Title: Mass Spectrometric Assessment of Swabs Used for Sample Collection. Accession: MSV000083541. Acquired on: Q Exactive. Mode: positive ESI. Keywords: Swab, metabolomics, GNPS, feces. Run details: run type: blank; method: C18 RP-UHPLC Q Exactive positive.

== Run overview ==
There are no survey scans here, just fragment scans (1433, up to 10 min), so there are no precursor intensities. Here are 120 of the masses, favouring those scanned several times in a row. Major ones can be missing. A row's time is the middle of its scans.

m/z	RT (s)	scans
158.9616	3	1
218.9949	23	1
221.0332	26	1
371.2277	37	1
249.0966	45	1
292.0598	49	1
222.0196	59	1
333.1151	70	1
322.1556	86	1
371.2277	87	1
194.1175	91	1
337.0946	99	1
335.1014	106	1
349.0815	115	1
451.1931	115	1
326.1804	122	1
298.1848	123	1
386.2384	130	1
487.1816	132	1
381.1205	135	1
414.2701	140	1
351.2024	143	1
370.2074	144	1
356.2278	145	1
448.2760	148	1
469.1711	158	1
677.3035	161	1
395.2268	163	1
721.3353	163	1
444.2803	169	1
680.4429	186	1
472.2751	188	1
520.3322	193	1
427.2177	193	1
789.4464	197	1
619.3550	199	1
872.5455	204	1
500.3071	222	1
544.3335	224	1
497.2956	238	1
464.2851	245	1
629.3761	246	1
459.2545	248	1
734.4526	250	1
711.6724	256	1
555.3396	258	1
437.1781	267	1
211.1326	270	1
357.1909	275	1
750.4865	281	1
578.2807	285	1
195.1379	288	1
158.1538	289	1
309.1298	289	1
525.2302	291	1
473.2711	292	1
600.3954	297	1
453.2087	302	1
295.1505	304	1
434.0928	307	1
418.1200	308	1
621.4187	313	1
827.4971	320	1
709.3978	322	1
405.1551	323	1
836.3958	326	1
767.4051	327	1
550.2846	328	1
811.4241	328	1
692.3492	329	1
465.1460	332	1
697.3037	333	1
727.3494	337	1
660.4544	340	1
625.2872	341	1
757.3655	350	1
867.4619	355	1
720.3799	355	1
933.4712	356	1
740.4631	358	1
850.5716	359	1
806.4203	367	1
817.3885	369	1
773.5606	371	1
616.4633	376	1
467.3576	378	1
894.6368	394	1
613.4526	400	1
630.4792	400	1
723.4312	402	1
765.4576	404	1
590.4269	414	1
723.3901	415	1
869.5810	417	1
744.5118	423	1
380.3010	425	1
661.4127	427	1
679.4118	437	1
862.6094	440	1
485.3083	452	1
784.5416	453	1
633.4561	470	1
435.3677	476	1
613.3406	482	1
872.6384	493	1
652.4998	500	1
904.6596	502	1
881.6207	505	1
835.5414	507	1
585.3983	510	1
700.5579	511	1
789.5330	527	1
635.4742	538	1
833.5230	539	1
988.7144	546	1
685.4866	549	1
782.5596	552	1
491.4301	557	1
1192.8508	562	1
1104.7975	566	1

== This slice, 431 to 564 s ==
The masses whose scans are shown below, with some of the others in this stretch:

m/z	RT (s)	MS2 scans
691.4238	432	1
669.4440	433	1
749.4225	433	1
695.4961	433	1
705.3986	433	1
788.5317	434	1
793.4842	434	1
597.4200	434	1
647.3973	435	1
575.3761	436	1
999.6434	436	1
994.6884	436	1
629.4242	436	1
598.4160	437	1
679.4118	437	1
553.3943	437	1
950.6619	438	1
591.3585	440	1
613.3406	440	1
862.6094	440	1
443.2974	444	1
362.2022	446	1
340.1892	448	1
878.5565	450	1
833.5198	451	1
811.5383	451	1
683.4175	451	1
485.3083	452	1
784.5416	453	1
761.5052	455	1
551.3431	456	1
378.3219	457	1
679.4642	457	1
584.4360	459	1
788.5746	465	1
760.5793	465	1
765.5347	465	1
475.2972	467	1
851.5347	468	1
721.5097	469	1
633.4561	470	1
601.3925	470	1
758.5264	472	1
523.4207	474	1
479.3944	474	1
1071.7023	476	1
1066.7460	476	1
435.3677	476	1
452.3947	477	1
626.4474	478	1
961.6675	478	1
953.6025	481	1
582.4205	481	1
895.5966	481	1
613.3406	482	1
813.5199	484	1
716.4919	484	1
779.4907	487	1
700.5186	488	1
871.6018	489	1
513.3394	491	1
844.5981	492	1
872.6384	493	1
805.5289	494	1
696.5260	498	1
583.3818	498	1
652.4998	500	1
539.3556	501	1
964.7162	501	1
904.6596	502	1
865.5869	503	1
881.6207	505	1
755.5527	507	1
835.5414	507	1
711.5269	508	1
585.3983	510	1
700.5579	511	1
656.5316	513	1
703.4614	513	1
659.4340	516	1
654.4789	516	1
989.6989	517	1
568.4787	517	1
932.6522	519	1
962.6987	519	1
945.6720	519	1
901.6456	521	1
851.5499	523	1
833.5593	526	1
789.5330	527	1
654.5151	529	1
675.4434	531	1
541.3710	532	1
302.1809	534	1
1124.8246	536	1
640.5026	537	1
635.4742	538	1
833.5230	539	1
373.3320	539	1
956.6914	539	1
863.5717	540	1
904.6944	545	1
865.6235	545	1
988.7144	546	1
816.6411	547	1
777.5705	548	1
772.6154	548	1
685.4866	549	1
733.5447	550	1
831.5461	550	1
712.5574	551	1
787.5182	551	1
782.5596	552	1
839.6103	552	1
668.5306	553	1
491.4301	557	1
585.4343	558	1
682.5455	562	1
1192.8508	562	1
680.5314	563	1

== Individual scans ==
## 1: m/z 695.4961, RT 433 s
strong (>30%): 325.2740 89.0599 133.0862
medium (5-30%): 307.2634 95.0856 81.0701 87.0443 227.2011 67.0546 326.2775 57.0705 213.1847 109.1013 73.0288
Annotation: Low-mass fragments fit 109.1013 C8H13+, 95.0856 C7H11+, 89.0599 C4H9O2+, 87.0443 C4H7O2+, 81.0701 C6H9+, 73.0288 C3H5O2+, 67.0546 C5H7+, 57.0705 C4H9+. Tentative formulas, best first: C37H67N4O8+, score 0.24.

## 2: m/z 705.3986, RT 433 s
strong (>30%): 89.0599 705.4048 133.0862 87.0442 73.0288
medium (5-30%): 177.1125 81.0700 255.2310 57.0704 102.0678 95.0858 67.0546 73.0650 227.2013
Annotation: Tentative formulas, best first: C42H57O9+, score 0.66. If right, neutral C42H56O9, [M+H]+. If C42H57O9+: assigned product ions: 255.2310 C16H31O2+, 227.2013 C14H27O2+, 95.0858 C7H11+, 87.0442 C4H7O2+, 81.0700 C6H9+, 73.0650 C4H9O+, 73.0288 C3H5O2+, 67.0546 C5H7+, 57.0704 C4H9+.

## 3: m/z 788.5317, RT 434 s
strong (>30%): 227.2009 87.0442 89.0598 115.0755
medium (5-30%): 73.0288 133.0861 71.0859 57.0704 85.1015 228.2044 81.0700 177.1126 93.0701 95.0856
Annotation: [M+NH4]+ of C38H74O15; a weak lead is CCCCCCCCCCCC(=O)OCCOCCOCCOCCOCCOCCOCCOCCOCCOCCOCCOCCOC(C)=O or something close to it. Estimated probability 0.51.
Assigned peaks: 227.2009: C14H27O2+ | 115.0755: C6H11O2+ | 95.0856: C7H11+ | 93.0701: C7H9+ | 89.0598: C4H9O2+ | 87.0442: C4H7O2+ | 85.1015: C6H13+ | 81.0700: C6H9+ | 73.0288: C3H5O2+ | 71.0859: C5H11+ | 57.0704: C4H9+
Candidates for C38H74O15 [M+NH4]+, with the chance of each: 37% CCCCCCCCCCCC(=O)OCCOCCOCCOCCOCCOCCOCCOCCOCCOCCOCCOCCOC(C)=O | 11% CCCCCCCCCCCC(=O)OCCOCCOCCOCCOCCOCCOCCOCCOCCOCCOCCOCCC(=O)OC | 52% something else

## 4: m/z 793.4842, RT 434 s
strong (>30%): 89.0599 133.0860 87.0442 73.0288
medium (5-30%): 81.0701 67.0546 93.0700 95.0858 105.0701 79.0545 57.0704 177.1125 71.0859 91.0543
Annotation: Appears at about the same time as scan 3, and together they fit one molecule, C38H74O15, as [M+NH4]+ there and [M+Na]+ here. From this scan alone: Low-mass fragments fit 105.0701 C8H9+, 95.0858 C7H11+, 93.0700 C7H9+, 91.0543 C7H7+, 89.0599 C4H9O2+, 87.0442 C4H7O2+, 81.0701 C6H9+, 79.0545 C6H7+, 73.0288 C3H5O2+, 71.0859 C5H11+, 67.0546 C5H7+, 57.0704 C4H9+.

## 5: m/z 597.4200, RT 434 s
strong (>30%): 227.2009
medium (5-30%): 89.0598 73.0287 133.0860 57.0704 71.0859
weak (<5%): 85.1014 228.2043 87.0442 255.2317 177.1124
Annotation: Ion formula probably C30H61O11+. Estimated probability 0.68.
Assigned peaks: 227.2009: C14H27O2+ | 89.0598: C4H9O2+ | 87.0442: C4H7O2+ | 85.1014: C6H13+ | 73.0287: C3H5O2+ | 71.0859: C5H11+ | 57.0704: C4H9+
Candidates for C30H60O11 [M+H]+, with the chance of each: 28% CCCCCCCCCCCC(=O)OCCOCCOCCOCCOCCOCCOCCOCCOCCO | 72% something else

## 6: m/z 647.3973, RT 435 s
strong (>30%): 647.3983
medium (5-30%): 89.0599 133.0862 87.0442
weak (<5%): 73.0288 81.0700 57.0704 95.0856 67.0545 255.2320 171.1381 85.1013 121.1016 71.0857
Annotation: C31H60NaO12+; most likely C31H60O12 as [M+Na]+. No structure assigned. Another ion of the same compound would help confirm this. Estimated probability 0.87.
Assigned peaks: 647.3983: C31H60NaO12+ precursor | 255.2320: C16H31O2+ | 171.1381: C10H19O2+ | 121.1016: C9H13+ | 95.0856: C7H11+ | 89.0599: C4H9O2+ | 87.0442: C4H7O2+ | 85.1013: C6H13+ | 81.0700: C6H9+ | 73.0288: C3H5O2+ | 71.0857: C5H11+ | 67.0545: C5H7+ | 57.0704: C4H9+

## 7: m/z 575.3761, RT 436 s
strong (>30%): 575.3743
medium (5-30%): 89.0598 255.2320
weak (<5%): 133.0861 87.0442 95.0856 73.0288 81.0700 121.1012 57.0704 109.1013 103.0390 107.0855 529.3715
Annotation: Mass differences fit CH2O2 to 529.3715. Low-mass fragments fit 121.1012 C9H13+, 109.1013 C8H13+, 107.0855 C8H11+, 103.0390 C4H7O3+, 95.0856 C7H11+, 89.0598 C4H9O2+, 87.0442 C4H7O2+, 81.0700 C6H9+, 73.0288 C3H5O2+, 57.0704 C4H9+. Tentative formulas, best first: C30H55O10+, score 0.16.

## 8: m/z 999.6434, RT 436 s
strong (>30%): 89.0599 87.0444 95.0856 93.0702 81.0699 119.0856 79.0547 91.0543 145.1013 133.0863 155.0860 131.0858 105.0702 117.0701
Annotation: [M+Na]+ of C48H96O19; a weak lead is CCCCCCCCCCCCCC(=O)OCCOCCOCCOCCOCCOCCOCCOCCOCCOCCOCCOCCOCCOCCOCCOCCOCCO or something close to it. Another ion of the same compound would help confirm this. Estimated probability 0.63.
Assigned peaks: 155.0860: C12H11+ | 145.1013: C11H13+ | 131.0858: C10H11+ | 119.0856: C9H11+ | 117.0701: C9H9+ | 105.0702: C8H9+ | 95.0856: C7H11+ | 93.0702: C7H9+ | 91.0543: C7H7+ | 89.0599: C4H9O2+ | 87.0444: C4H7O2+ | 81.0699: C6H9+ | 79.0547: C6H7+

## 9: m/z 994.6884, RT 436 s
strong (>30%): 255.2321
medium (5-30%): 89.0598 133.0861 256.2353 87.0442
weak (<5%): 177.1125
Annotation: Elutes with scan 8, and together they fit one molecule, C48H96O19, as [M+Na]+ there and [M+NH4]+ here. [M+NH4]+ of C48H96O19; a weak lead is CCCCCCCCCCCCCC(=O)OCCOCCOCCOCCOCCOCCOCCOCCOCCOCCOCCOCCOCCOCCOCCOCCOCCO or something close to it. Estimated probability 0.69.
Assigned peaks: 255.2321: C16H31O2+ | 89.0598: C4H9O2+ | 87.0442: C4H7O2+

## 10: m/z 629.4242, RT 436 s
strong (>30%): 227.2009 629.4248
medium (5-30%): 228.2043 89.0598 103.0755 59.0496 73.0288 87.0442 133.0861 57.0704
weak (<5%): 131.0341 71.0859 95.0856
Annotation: C32H62NaO10+; most likely C32H62O10 as [M+Na]+. No structure assigned. Another ion of the same compound would help confirm this. Estimated probability 0.79.
Assigned peaks: 629.4248: C32H62NaO10+ precursor | 227.2009: C14H27O2+ | 103.0755: C5H11O2+ | 89.0598: C4H9O2+ | 87.0442: C4H7O2+ | 73.0288: C3H5O2+ | 59.0496: C3H7O+ | 57.0704: C4H9+

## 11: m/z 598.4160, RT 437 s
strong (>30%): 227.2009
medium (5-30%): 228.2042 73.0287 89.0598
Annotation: [M+NH4]+ of C29H56O11; a weak lead is CCCCCCCCCCCC(=O)OCCOCCOCCOCCOCCOCCOCCOCCC(=O)O or something close to it. Estimated probability 0.54.
Assigned peaks: 227.2009: C14H27O2+ | 89.0598: C4H9O2+ | 73.0287: C3H5O2+

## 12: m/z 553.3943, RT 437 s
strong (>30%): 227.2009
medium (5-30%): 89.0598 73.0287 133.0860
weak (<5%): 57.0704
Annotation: Ion formula probably C28H57O10+. Estimated probability 0.80.
Assigned peaks: 227.2009: C14H27O2+ | 89.0598: C4H9O2+ | 73.0287: C3H5O2+

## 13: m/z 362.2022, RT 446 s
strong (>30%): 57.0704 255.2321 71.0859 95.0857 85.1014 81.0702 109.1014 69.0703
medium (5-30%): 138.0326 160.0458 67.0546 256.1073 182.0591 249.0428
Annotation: Low-mass fragments fit 109.1014 C8H13+, 95.0857 C7H11+, 85.1014 C6H13+, 81.0702 C6H9+, 71.0859 C5H11+, 69.0703 C5H9+, 67.0546 C5H7+, 57.0704 C4H9+.

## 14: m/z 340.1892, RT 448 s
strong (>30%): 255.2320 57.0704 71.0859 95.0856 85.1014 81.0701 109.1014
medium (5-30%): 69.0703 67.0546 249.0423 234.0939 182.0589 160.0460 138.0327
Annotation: Low-mass fragments fit 109.1014 C8H13+, 95.0856 C7H11+, 85.1014 C6H13+, 81.0701 C6H9+, 71.0859 C5H11+, 69.0703 C5H9+, 67.0546 C5H7+, 57.0704 C4H9+.

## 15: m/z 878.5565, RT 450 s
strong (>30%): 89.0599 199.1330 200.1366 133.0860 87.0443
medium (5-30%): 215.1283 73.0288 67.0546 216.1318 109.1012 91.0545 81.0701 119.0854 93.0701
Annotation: Low-mass fragments fit 119.0854 C9H11+, 109.1012 C8H13+, 93.0701 C7H9+, 91.0545 C7H7+, 89.0599 C4H9O2+, 87.0443 C4H7O2+, 81.0701 C6H9+, 73.0288 C3H5O2+, 67.0546 C5H7+.

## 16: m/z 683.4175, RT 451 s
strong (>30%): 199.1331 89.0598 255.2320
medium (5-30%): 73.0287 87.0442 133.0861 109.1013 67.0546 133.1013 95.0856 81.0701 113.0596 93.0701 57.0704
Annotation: Low-mass fragments fit 109.1013 C8H13+, 95.0856 C7H11+, 93.0701 C7H9+, 89.0598 C4H9O2+, 87.0442 C4H7O2+, 81.0701 C6H9+, 73.0287 C3H5O2+, 67.0546 C5H7+, 57.0704 C4H9+. Tentative formulas, best first: C40H59O9+, score 0.11.

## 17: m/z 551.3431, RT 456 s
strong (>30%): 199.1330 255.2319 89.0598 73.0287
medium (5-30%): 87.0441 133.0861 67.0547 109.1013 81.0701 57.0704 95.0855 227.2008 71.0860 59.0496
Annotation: Tentative formulas, best first: C27H51O11+, score 0.75. If right, neutral C27H50O11, [M+H]+. If C27H51O11+: fragment formulas: 255.2319 C16H31O2+, 227.2008 C14H27O2+, 199.1330 C11H19O3+, 109.1013 C8H13+, 95.0855 C7H11+, 89.0598 C4H9O2+, 87.0441 C4H7O2+, 81.0701 C6H9+, 73.0287 C3H5O2+, 71.0860 C5H11+, 67.0547 C5H7+, 59.0496 C3H7O+, 57.0704 C4H9+.

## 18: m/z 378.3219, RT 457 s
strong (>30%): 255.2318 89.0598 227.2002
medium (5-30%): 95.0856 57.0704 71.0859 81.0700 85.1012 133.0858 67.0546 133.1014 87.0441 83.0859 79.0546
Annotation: C20H44NO5+; most likely C20H40O5 as [M+NH4]+. No structure assigned. Estimated probability 0.94.
Assigned peaks: 95.0856: C7H11+ | 87.0441: C4H7O2+ | 85.1012: C6H13+ | 83.0859: C6H11+ | 81.0700: C6H9+ | 79.0546: C6H7+ | 71.0859: C5H11+ | 67.0546: C5H7+ | 57.0704: C4H9+
Candidates for C20H40O5 [M+NH4]+, with the chance of each: 49% 2-[2-(2-hydroxyethoxy)ethoxy]ethyl tetradecanoate, CCCCCCCCCCCCCC(=O)OCCOCCOCCO | 51% something else

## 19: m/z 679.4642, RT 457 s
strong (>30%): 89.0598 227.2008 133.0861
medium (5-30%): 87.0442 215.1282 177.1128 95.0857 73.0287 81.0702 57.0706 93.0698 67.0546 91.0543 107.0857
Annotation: Ion formula probably C35H67O12+. Another ion of the same compound would help confirm this. Estimated probability 0.66.
Assigned peaks: 227.2008: C14H27O2+ | 215.1282: C11H19O4+ | 107.0857: C8H11+ | 95.0857: C7H11+ | 93.0698: C7H9+ | 91.0543: C7H7+ | 89.0598: C4H9O2+ | 87.0442: C4H7O2+ | 81.0702: C6H9+ | 73.0287: C3H5O2+ | 67.0546: C5H7+ | 57.0706: C4H9+

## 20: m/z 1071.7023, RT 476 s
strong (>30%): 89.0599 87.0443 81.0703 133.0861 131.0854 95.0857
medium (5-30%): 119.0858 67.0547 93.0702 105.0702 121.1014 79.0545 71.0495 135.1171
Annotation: C52H104NaO20+; most likely C52H104O20 as [M+Na]+. No structure assigned. Another ion of the same compound would help confirm this. Estimated probability 0.77.
Assigned peaks: 135.1171: C10H15+ | 131.0854: C10H11+ | 121.1014: C9H13+ | 119.0858: C9H11+ | 105.0702: C8H9+ | 95.0857: C7H11+ | 93.0702: C7H9+ | 89.0599: C4H9O2+ | 87.0443: C4H7O2+ | 81.0703: C6H9+ | 79.0545: C6H7+ | 71.0495: C4H7O+ | 67.0547: C5H7+

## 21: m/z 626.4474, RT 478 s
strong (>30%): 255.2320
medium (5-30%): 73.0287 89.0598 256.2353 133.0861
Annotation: Ion formula probably C31H64NO11+. Estimated probability 0.50.
Assigned peaks: 255.2320: C16H31O2+ | 89.0598: C4H9O2+ | 73.0287: C3H5O2+
Candidates for C31H60O11 [M+NH4]+, with the chance of each: 9% CCCCCCCCCCCCCC(=O)OCCOCCOCCOCCOCCOCCOCCOCCC(=O)O (in silico) | 3% CCCCCCCCCCCCCC(=O)OCCOCCOCCOCCOCCOCCOCCOCC(=O)OC (in silico) | 88% something else

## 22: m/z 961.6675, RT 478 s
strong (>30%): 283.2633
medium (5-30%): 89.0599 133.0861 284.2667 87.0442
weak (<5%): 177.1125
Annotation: Ion formula probably C48H97O18+. Another ion of the same compound would help confirm this. Estimated probability 0.88.
Assigned peaks: 283.2633: C18H35O2+ | 89.0599: C4H9O2+ | 87.0442: C4H7O2+

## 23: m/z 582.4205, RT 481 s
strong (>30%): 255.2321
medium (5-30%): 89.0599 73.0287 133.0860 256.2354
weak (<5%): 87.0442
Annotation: Low-mass fragments fit 89.0599 C4H9O2+, 73.0287 C3H5O2+. Tentative formulas, best first: C29H60NO10+, score 0.41.

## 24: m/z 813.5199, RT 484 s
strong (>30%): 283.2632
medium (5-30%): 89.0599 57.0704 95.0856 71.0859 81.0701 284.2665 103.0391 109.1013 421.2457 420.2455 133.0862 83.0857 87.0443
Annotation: Low-mass fragments fit 109.1013 C8H13+, 103.0391 C4H7O3+, 95.0856 C7H11+, 89.0599 C4H9O2+, 87.0443 C4H7O2+, 83.0857 C6H11+, 81.0701 C6H9+, 71.0859 C5H11+, 57.0704 C4H9+.

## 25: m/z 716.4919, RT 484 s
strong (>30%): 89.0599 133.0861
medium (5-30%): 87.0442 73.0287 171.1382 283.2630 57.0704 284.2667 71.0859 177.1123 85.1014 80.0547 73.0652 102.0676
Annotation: Low-mass fragments fit 171.1382 C10H19O2+, 89.0599 C4H9O2+, 87.0442 C4H7O2+, 85.1014 C6H13+, 73.0652 C4H9O+, 73.0287 C3H5O2+, 71.0859 C5H11+, 57.0704 C4H9+. Tentative formulas, best first: C38H70NO11+, score 0.08.

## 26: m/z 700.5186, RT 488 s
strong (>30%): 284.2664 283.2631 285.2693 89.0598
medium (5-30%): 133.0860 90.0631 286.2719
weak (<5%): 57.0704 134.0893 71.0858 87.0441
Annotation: Low-mass fragments fit 89.0598 C4H9O2+.

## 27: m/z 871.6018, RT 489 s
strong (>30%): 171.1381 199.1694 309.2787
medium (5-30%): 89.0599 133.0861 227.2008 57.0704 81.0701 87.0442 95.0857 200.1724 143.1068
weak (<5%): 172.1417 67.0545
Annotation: Ion formula probably C44H87O16+. Another ion of the same compound would help confirm this. Estimated probability 0.62.
Assigned peaks: 309.2787: C20H37O2+ | 227.2008: C14H27O2+ | 199.1694: C12H23O2+ | 171.1381: C10H19O2+ | 143.1068: C8H15O2+ | 95.0857: C7H11+ | 89.0599: C4H9O2+ | 87.0442: C4H7O2+ | 81.0701: C6H9+ | 67.0545: C5H7+ | 57.0704: C4H9+

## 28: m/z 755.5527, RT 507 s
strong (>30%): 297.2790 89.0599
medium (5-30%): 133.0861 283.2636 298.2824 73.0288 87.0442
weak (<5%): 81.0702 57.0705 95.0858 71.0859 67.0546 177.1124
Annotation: Ion formula probably C39H79O13+. Another ion of the same compound would help confirm this. Estimated probability 0.75.
Assigned peaks: 297.2790: C19H37O2+ | 283.2636: C18H35O2+ | 89.0599: C4H9O2+ | 87.0442: C4H7O2+ | 81.0702: C6H9+ | 73.0288: C3H5O2+ | 57.0705: C4H9+

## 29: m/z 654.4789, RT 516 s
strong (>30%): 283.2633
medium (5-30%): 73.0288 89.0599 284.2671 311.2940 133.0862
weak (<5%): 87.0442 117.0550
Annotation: [M+NH4]+ of C33H64O11; a weak lead is CCCCCCCCCCCCCCCC(=O)OCCOCCOCCOCCOCCOCCOCCOCC(=O)OC or something close to it. Estimated probability 0.51.
Assigned peaks: 311.2940: C20H39O2+ | 283.2633: C18H35O2+ | 89.0599: C4H9O2+ | 73.0288: C3H5O2+

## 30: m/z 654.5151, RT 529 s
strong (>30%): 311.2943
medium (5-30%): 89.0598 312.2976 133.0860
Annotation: Likely CCCCCCCCCCCCCCCCCC(=O)OCCOCCOCCOCCOCCOCCOCCOCCO or a close isomer (C34H68O10, [M+NH4]+). Estimated probability 0.74. Likely class: Fatty Acyls.
Assigned peaks: 311.2943: C20H39O2+

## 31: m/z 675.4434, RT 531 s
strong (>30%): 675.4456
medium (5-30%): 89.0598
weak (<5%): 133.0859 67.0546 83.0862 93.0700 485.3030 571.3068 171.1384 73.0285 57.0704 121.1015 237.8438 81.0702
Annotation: Elutes with scan 30, and together they fit one molecule, C34H68O10, as [M+NH4]+ there and [M+K]+ here. Without that clue: Low-mass fragments fit 171.1384 C10H19O2+, 121.1015 C9H13+, 93.0700 C7H9+, 89.0598 C4H9O2+, 83.0862 C6H11+, 81.0702 C6H9+, 73.0285 C3H5O2+, 67.0546 C5H7+, 57.0704 C4H9+.

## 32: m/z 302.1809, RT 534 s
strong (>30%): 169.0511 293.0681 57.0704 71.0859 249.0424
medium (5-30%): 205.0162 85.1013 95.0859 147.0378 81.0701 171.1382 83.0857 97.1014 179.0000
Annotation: Low-mass fragments fit 97.1014 C7H13+, 95.0859 C7H11+, 85.1013 C6H13+, 83.0857 C6H11+, 81.0701 C6H9+, 71.0859 C5H11+, 57.0704 C4H9+.

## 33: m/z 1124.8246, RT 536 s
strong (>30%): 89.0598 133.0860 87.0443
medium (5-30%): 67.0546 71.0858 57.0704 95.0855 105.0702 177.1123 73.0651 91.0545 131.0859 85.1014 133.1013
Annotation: Low-mass fragments fit 131.0859 C10H11+, 105.0702 C8H9+, 95.0855 C7H11+, 91.0545 C7H7+, 89.0598 C4H9O2+, 87.0443 C4H7O2+, 85.1014 C6H13+, 73.0651 C4H9O+, 71.0858 C5H11+, 67.0546 C5H7+, 57.0704 C4H9+.

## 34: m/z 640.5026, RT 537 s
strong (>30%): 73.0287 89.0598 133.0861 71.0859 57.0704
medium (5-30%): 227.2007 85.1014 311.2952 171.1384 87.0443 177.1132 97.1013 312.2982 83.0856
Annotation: Low-mass fragments fit 171.1384 C10H19O2+, 97.1013 C7H13+, 89.0598 C4H9O2+, 87.0443 C4H7O2+, 85.1014 C6H13+, 83.0856 C6H11+, 73.0287 C3H5O2+, 71.0859 C5H11+, 57.0704 C4H9+.

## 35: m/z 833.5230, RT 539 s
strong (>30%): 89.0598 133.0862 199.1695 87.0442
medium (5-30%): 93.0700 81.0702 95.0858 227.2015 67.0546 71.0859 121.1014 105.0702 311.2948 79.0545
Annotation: Low-mass fragments fit 121.1014 C9H13+, 105.0702 C8H9+, 95.0858 C7H11+, 93.0700 C7H9+, 89.0598 C4H9O2+, 87.0442 C4H7O2+, 81.0702 C6H9+, 79.0545 C6H7+, 71.0859 C5H11+, 67.0546 C5H7+.

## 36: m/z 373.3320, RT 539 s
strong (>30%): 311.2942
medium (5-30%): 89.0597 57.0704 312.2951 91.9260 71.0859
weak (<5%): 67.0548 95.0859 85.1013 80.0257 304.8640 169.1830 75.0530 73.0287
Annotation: Likely 2-(2-hydroxyethoxy)ethyl octadecanoate, CCCCCCCCCCCCCCCCCC(=O)OCCOCCO or a close isomer (C22H44O4, [M+H]+). Estimated probability 0.73. Likely class: Fatty Acyls.
Assigned peaks: 311.2942: C20H39O2+ | 95.0859: C7H11+ | 85.1013: C6H13+ | 71.0859: C5H11+ | 67.0548: C5H7+ | 57.0704: C4H9+

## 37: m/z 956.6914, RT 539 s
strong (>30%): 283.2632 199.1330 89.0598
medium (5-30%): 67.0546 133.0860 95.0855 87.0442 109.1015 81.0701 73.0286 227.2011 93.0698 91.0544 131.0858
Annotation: Low-mass fragments fit 131.0858 C10H11+, 109.1015 C8H13+, 95.0855 C7H11+, 93.0698 C7H9+, 91.0544 C7H7+, 89.0598 C4H9O2+, 87.0442 C4H7O2+, 81.0701 C6H9+, 73.0286 C3H5O2+, 67.0546 C5H7+.

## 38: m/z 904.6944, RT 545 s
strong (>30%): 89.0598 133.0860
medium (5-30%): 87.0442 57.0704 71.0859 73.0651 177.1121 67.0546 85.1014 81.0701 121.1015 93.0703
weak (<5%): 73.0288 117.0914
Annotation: [M+NH4]+ of C46H94O15; a weak lead is CCCCCCCCCCCCCCCCCCOCCOCCOCCOCCOCCOCCOCCOCCOCCOCCOCCOCCOCCOCCO or something close to it. Estimated probability 0.64.
Assigned peaks: 121.1015: C9H13+ | 117.0914: C6H13O2+ | 93.0703: C7H9+ | 89.0598: C4H9O2+ | 87.0442: C4H7O2+ | 85.1014: C6H13+ | 81.0701: C6H9+ | 73.0651: C4H9O+ | 73.0288: C3H5O2+ | 71.0859: C5H11+ | 67.0546: C5H7+ | 57.0704: C4H9+

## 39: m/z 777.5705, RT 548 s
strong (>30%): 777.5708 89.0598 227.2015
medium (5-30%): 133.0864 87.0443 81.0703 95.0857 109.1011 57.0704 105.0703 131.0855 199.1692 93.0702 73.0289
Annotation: [M+Na]+ of C40H82O12; a weak lead is CCCCCCCCCCCCCCCCCCOCCOCCOCCOCCOCCOCCOCCOCCOCCOCCOCCO or something close to it. Estimated probability 0.53. Likely class: Organooxygen compounds. Another ion of the same compound would help confirm this.
Assigned peaks: 777.5708: C40H82NaO12+ precursor | 227.2015: C14H27O2+ | 199.1692: C12H23O2+ | 131.0855: C10H11+ | 109.1011: C8H13+ | 105.0703: C8H9+ | 95.0857: C7H11+ | 93.0702: C7H9+ | 89.0598: C4H9O2+ | 87.0443: C4H7O2+ | 81.0703: C6H9+ | 73.0289: C3H5O2+ | 57.0704: C4H9+

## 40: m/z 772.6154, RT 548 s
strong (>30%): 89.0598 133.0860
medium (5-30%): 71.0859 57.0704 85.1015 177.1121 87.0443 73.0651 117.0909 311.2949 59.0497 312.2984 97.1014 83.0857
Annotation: Elutes with scan 39, and the two masses fit one molecule, C40H82O12, as [M+Na]+ there and [M+NH4]+ here. [M+NH4]+ of C40H82O12; a weak lead is CCCCCCCCCCCCCCCCCCOCCOCCOCCOCCOCCOCCOCCOCCOCCOCCOCCO or something close to it. Estimated probability 0.57. Likely class: Organooxygen compounds.
Assigned peaks: 311.2949: C20H39O2+ | 117.0909: C6H13O2+ | 97.1014: C7H13+ | 89.0598: C4H9O2+ | 87.0443: C4H7O2+ | 85.1015: C6H13+ | 83.0857: C6H11+ | 73.0651: C4H9O+ | 71.0859: C5H11+ | 59.0497: C3H7O+ | 57.0704: C4H9+

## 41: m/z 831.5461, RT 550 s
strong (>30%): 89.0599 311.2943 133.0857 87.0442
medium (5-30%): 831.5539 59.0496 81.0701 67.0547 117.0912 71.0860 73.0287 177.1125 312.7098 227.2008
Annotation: Low-mass fragments fit 117.0912 C6H13O2+, 89.0599 C4H9O2+, 87.0442 C4H7O2+, 81.0701 C6H9+, 73.0287 C3H5O2+, 71.0860 C5H11+, 67.0547 C5H7+, 59.0496 C3H7O+.

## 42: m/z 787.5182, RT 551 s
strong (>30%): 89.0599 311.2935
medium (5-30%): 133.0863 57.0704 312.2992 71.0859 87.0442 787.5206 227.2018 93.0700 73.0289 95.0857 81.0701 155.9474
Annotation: Low-mass fragments fit 95.0857 C7H11+, 93.0700 C7H9+, 89.0599 C4H9O2+, 87.0442 C4H7O2+, 81.0701 C6H9+, 73.0289 C3H5O2+, 71.0859 C5H11+, 57.0704 C4H9+.

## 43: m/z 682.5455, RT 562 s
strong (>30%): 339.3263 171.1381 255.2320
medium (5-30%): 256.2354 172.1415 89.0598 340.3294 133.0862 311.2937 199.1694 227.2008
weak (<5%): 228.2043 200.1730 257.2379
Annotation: C36H76NO10+; most likely C36H72O10 as [M+NH4]+. No structure assigned. This scan alone may not settle the call. Estimated probability 0.80.
Assigned peaks: 339.3263: C22H43O2+ | 311.2937: C20H39O2+ | 255.2320: C16H31O2+ | 227.2008: C14H27O2+ | 199.1694: C12H23O2+ | 171.1381: C10H19O2+
Candidates for C36H72O10 [M+NH4]+, with the chance of each: 13% CCCCCCCCCCCCCCCCCCCC(=O)OCCOCCOCCOCCOCCOCCOCCOCCO (in silico) | 4% CCCCCCCCC=CCCCCCCCCOCCOCCOCCOCCOCCOCCOCCOCCOCCO | 83% something else

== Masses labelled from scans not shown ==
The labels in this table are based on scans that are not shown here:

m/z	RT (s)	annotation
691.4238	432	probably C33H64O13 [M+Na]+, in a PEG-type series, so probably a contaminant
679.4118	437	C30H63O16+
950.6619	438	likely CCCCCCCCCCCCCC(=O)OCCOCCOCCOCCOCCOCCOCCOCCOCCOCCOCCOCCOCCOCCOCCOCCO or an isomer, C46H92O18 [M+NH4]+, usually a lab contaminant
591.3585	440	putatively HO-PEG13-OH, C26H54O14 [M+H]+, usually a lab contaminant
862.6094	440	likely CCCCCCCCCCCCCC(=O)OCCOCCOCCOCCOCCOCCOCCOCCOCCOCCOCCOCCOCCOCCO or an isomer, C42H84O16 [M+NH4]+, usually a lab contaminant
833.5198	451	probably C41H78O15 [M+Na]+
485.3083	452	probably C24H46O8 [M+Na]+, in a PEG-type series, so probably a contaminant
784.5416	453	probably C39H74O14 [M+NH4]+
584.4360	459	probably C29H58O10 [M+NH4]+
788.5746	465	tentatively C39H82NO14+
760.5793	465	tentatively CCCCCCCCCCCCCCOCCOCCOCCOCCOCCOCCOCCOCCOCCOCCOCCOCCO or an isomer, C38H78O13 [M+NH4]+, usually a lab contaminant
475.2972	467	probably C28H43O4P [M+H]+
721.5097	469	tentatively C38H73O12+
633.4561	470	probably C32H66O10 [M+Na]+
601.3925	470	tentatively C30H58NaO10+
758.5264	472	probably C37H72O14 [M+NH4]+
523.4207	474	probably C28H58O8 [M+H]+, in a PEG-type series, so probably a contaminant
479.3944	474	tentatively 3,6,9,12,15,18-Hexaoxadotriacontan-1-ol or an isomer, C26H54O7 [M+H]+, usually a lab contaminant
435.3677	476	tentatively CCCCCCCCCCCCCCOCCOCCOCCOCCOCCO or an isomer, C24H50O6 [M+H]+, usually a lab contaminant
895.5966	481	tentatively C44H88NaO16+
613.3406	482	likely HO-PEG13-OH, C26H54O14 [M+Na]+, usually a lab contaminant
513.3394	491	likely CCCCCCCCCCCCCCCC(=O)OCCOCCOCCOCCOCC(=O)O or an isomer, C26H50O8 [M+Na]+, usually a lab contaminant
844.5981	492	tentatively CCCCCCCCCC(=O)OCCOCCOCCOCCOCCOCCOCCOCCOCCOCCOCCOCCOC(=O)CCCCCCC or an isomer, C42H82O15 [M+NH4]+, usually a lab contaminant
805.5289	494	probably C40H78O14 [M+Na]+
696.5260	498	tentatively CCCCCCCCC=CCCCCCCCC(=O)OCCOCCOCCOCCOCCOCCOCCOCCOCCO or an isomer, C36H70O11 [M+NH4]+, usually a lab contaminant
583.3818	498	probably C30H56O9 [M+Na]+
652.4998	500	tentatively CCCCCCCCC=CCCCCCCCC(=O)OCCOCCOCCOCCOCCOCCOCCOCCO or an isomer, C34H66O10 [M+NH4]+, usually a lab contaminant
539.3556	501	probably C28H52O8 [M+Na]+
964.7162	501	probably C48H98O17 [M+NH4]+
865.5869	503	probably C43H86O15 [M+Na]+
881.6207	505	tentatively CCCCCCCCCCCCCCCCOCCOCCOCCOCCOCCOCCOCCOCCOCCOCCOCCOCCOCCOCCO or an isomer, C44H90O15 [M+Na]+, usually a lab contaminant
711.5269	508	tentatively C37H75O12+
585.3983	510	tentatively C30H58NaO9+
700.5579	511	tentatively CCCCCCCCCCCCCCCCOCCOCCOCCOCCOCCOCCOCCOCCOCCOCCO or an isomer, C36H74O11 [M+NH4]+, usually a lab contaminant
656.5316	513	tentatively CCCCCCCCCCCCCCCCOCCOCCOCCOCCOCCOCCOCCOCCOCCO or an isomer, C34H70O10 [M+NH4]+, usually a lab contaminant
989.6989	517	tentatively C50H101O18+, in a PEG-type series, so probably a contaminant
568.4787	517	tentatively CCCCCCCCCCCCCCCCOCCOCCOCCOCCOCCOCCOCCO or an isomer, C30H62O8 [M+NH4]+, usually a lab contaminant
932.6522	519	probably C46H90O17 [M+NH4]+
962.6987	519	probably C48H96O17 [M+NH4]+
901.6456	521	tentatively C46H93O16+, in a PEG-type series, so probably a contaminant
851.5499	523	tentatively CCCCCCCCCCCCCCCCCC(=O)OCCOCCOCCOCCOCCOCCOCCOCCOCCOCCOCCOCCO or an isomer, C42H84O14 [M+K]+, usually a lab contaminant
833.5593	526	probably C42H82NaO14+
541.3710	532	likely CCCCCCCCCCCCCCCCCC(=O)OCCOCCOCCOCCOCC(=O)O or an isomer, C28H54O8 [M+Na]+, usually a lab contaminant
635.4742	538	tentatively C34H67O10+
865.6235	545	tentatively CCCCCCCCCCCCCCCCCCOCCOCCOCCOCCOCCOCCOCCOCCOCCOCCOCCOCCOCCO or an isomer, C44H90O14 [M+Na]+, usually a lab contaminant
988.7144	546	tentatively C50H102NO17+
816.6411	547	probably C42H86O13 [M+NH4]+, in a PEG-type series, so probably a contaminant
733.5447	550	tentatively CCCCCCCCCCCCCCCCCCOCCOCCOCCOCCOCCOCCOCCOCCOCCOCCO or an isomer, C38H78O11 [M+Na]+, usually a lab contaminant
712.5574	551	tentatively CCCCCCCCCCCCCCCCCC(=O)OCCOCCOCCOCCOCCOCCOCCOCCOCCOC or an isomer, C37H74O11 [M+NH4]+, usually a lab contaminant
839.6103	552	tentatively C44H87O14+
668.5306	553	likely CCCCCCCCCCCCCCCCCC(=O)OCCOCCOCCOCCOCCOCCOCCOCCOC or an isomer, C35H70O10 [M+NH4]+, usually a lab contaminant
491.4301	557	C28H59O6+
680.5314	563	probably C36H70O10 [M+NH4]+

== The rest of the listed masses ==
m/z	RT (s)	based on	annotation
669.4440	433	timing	probably [M+H]+ of the molecule that gives 691.4238 (C33H64O13), in a PEG-type series, so probably a contaminant
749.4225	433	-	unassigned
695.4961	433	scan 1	unassigned
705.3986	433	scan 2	unassigned
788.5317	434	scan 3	tentatively CCCCCCCCCCCC(=O)OCCOCCOCCOCCOCCOCCOCCOCCOCCOCCOCCOCCOC(C)=O or an isomer, C38H74O15 [M+NH4]+, usually a lab contaminant
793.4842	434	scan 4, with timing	probably [M+Na]+ of the molecule that gives 788.5317 (C38H74O15), usually a lab contaminant
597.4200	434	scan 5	tentatively C30H61O11+
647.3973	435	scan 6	probably C31H60O12 [M+Na]+, in a PEG-type series, so probably a contaminant
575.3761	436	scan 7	unassigned
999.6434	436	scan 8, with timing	probably [M+Na]+ of the molecule that gives 994.6884 (C48H96O19), usually a lab contaminant
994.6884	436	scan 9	tentatively CCCCCCCCCCCCCC(=O)OCCOCCOCCOCCOCCOCCOCCOCCOCCOCCOCCOCCOCCOCCOCCOCCOCCO or an isomer, C48H96O19 [M+NH4]+, usually a lab contaminant
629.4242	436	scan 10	probably C32H62O10 [M+Na]+
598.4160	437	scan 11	tentatively CCCCCCCCCCCC(=O)OCCOCCOCCOCCOCCOCCOCCOCCC(=O)O or an isomer, C29H56O11 [M+NH4]+, usually a lab contaminant
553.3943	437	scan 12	tentatively C28H57O10+
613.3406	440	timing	probably [M+Na]+ of the molecule that gives 591.3585 (putatively HO-PEG13-OH), usually a lab contaminant
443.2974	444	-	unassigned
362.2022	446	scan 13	unassigned
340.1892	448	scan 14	unassigned
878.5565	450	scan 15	unassigned
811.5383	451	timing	probably [M+H]+ of the molecule that gives 833.5198 (C41H78O15)
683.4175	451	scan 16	unassigned
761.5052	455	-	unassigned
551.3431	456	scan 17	unassigned
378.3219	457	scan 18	probably C20H40O5 [M+NH4]+
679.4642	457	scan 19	tentatively C35H67O12+
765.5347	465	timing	probably [M+Na]+ of the molecule that gives 760.5793 (C38H78O13), usually a lab contaminant
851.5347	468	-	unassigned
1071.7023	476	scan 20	probably C52H104O20 [M+Na]+
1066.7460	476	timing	probably [M+NH4]+ of the molecule that gives 1071.7023 (C52H104O20)
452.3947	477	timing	probably [M+NH4]+ of the molecule that gives 435.3677 (tentatively CCCCCCCCCCCCCCOCCOCCOCCOCCOCCO or an isomer), usually a lab contaminant
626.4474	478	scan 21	tentatively C31H64NO11+
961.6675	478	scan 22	tentatively C48H97O18+
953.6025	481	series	likely an ethoxylated polymer, one of a series 44.026 Da apart in neutral mass
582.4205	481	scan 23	unassigned
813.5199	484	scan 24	unassigned
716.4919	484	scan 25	unassigned
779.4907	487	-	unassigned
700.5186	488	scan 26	unassigned
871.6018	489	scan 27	tentatively C44H87O16+
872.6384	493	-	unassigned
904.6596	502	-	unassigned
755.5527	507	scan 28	tentatively C39H79O13+
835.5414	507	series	likely an ethoxylated polymer, one of a series 44.026 Da apart in neutral mass
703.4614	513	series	likely an ethoxylated polymer, one of a series 44.026 Da apart in neutral mass
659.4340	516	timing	probably [M+Na]+ of the molecule that gives 654.4789 (C33H64O11), usually a lab contaminant
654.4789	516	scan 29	tentatively CCCCCCCCCCCCCCCC(=O)OCCOCCOCCOCCOCCOCCOCCOCC(=O)OC or an isomer, C33H64O11 [M+NH4]+, usually a lab contaminant
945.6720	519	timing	probably [M+H]+ of the molecule that gives 962.6987 (C48H96O17)
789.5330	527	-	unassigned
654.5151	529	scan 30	likely CCCCCCCCCCCCCCCCCC(=O)OCCOCCOCCOCCOCCOCCOCCOCCO or an isomer, C34H68O10 [M+NH4]+, usually a lab contaminant
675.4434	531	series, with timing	probably [M+K]+ of the molecule that gives 654.5151 (C34H68O10), usually a lab contaminant
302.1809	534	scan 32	unassigned
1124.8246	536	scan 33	unassigned
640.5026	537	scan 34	unassigned
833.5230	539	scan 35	unassigned
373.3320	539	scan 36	likely 2-(2-hydroxyethoxy)ethyl octadecanoate or an isomer, C22H44O4 [M+H]+, usually a lab contaminant
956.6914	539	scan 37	unassigned
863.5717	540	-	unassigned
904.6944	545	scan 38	tentatively CCCCCCCCCCCCCCCCCCOCCOCCOCCOCCOCCOCCOCCOCCOCCOCCOCCOCCOCCOCCO or an isomer, C46H94O15 [M+NH4]+, usually a lab contaminant
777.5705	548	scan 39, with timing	probably [M+Na]+ of the molecule that gives 772.6154 (C40H82O12), usually a lab contaminant
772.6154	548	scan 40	tentatively CCCCCCCCCCCCCCCCCCOCCOCCOCCOCCOCCOCCOCCOCCOCCOCCOCCO or an isomer, C40H82O12 [M+NH4]+, usually a lab contaminant
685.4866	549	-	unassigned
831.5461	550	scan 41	unassigned
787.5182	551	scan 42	unassigned
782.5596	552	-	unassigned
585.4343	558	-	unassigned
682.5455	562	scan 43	probably C36H72O10 [M+NH4]+
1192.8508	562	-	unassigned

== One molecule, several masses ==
- At 432 s, 2 masses probably come from one molecule, C33H64O13, in a PEG-type series, so probably a contaminant: 691.4238 [M+Na]+ and 669.4440 [M+H]+.
- At 434 s, 2 masses probably come from one molecule, tentatively CCCCCCCCCCCC(=O)OCCOCCOCCOCCOCCOCCOCCOCCOCCOCCOCCOCCOC(C)=O or an isomer (C38H74O15), usually a lab contaminant: 788.5317 [M+NH4]+ and 793.4842 [M+Na]+.
- At 436 s, 2 masses probably come from one molecule, tentatively CCCCCCCCCCCCCC(=O)OCCOCCOCCOCCOCCOCCOCCOCCOCCOCCOCCOCCOCCOCCOCCOCCOCCO or an isomer (C48H96O19), usually a lab contaminant: 994.6884 [M+NH4]+ and 999.6434 [M+Na]+.
- At 440 s, 2 masses probably come from one molecule, putatively HO-PEG13-OH (C26H54O14), usually a lab contaminant: 591.3585 [M+H]+ and 613.3406 [M+Na]+.
- At 451 s, 2 masses probably come from one molecule, C41H78O15: 833.5198 [M+Na]+ and 811.5383 [M+H]+.
- At 465 s, 2 masses probably come from one molecule, tentatively CCCCCCCCCCCCCCOCCOCCOCCOCCOCCOCCOCCOCCOCCOCCOCCOCCO or an isomer (C38H78O13), usually a lab contaminant: 760.5793 [M+NH4]+ and 765.5347 [M+Na]+.
- At 476 s, 2 masses probably come from one molecule, C52H104O20: 1071.7023 [M+Na]+ and 1066.7460 [M+NH4]+.
- At 476 s, 2 masses probably come from one molecule, tentatively CCCCCCCCCCCCCCOCCOCCOCCOCCOCCO or an isomer (C24H50O6), usually a lab contaminant: 435.3677 [M+H]+ and 452.3947 [M+NH4]+.
- At 516 s, 2 masses probably come from one molecule, tentatively CCCCCCCCCCCCCCCC(=O)OCCOCCOCCOCCOCCOCCOCCOCC(=O)OC or an isomer (C33H64O11), usually a lab contaminant: 654.4789 [M+NH4]+ and 659.4340 [M+Na]+.
- At 519 s, 2 masses probably come from one molecule, C48H96O17: 962.6987 [M+NH4]+ and 945.6720 [M+H]+.
- At 529 s, 2 masses probably come from one molecule, likely CCCCCCCCCCCCCCCCCC(=O)OCCOCCOCCOCCOCCOCCOCCOCCO or an isomer (C34H68O10), usually a lab contaminant: 654.5151 [M+NH4]+ and 675.4434 [M+K]+.
- At 548 s, 2 masses probably come from one molecule, tentatively CCCCCCCCCCCCCCCCCCOCCOCCOCCOCCOCCOCCOCCOCCOCCOCCOCCO or an isomer (C40H82O12), usually a lab contaminant: 772.6154 [M+NH4]+ and 777.5705 [M+Na]+.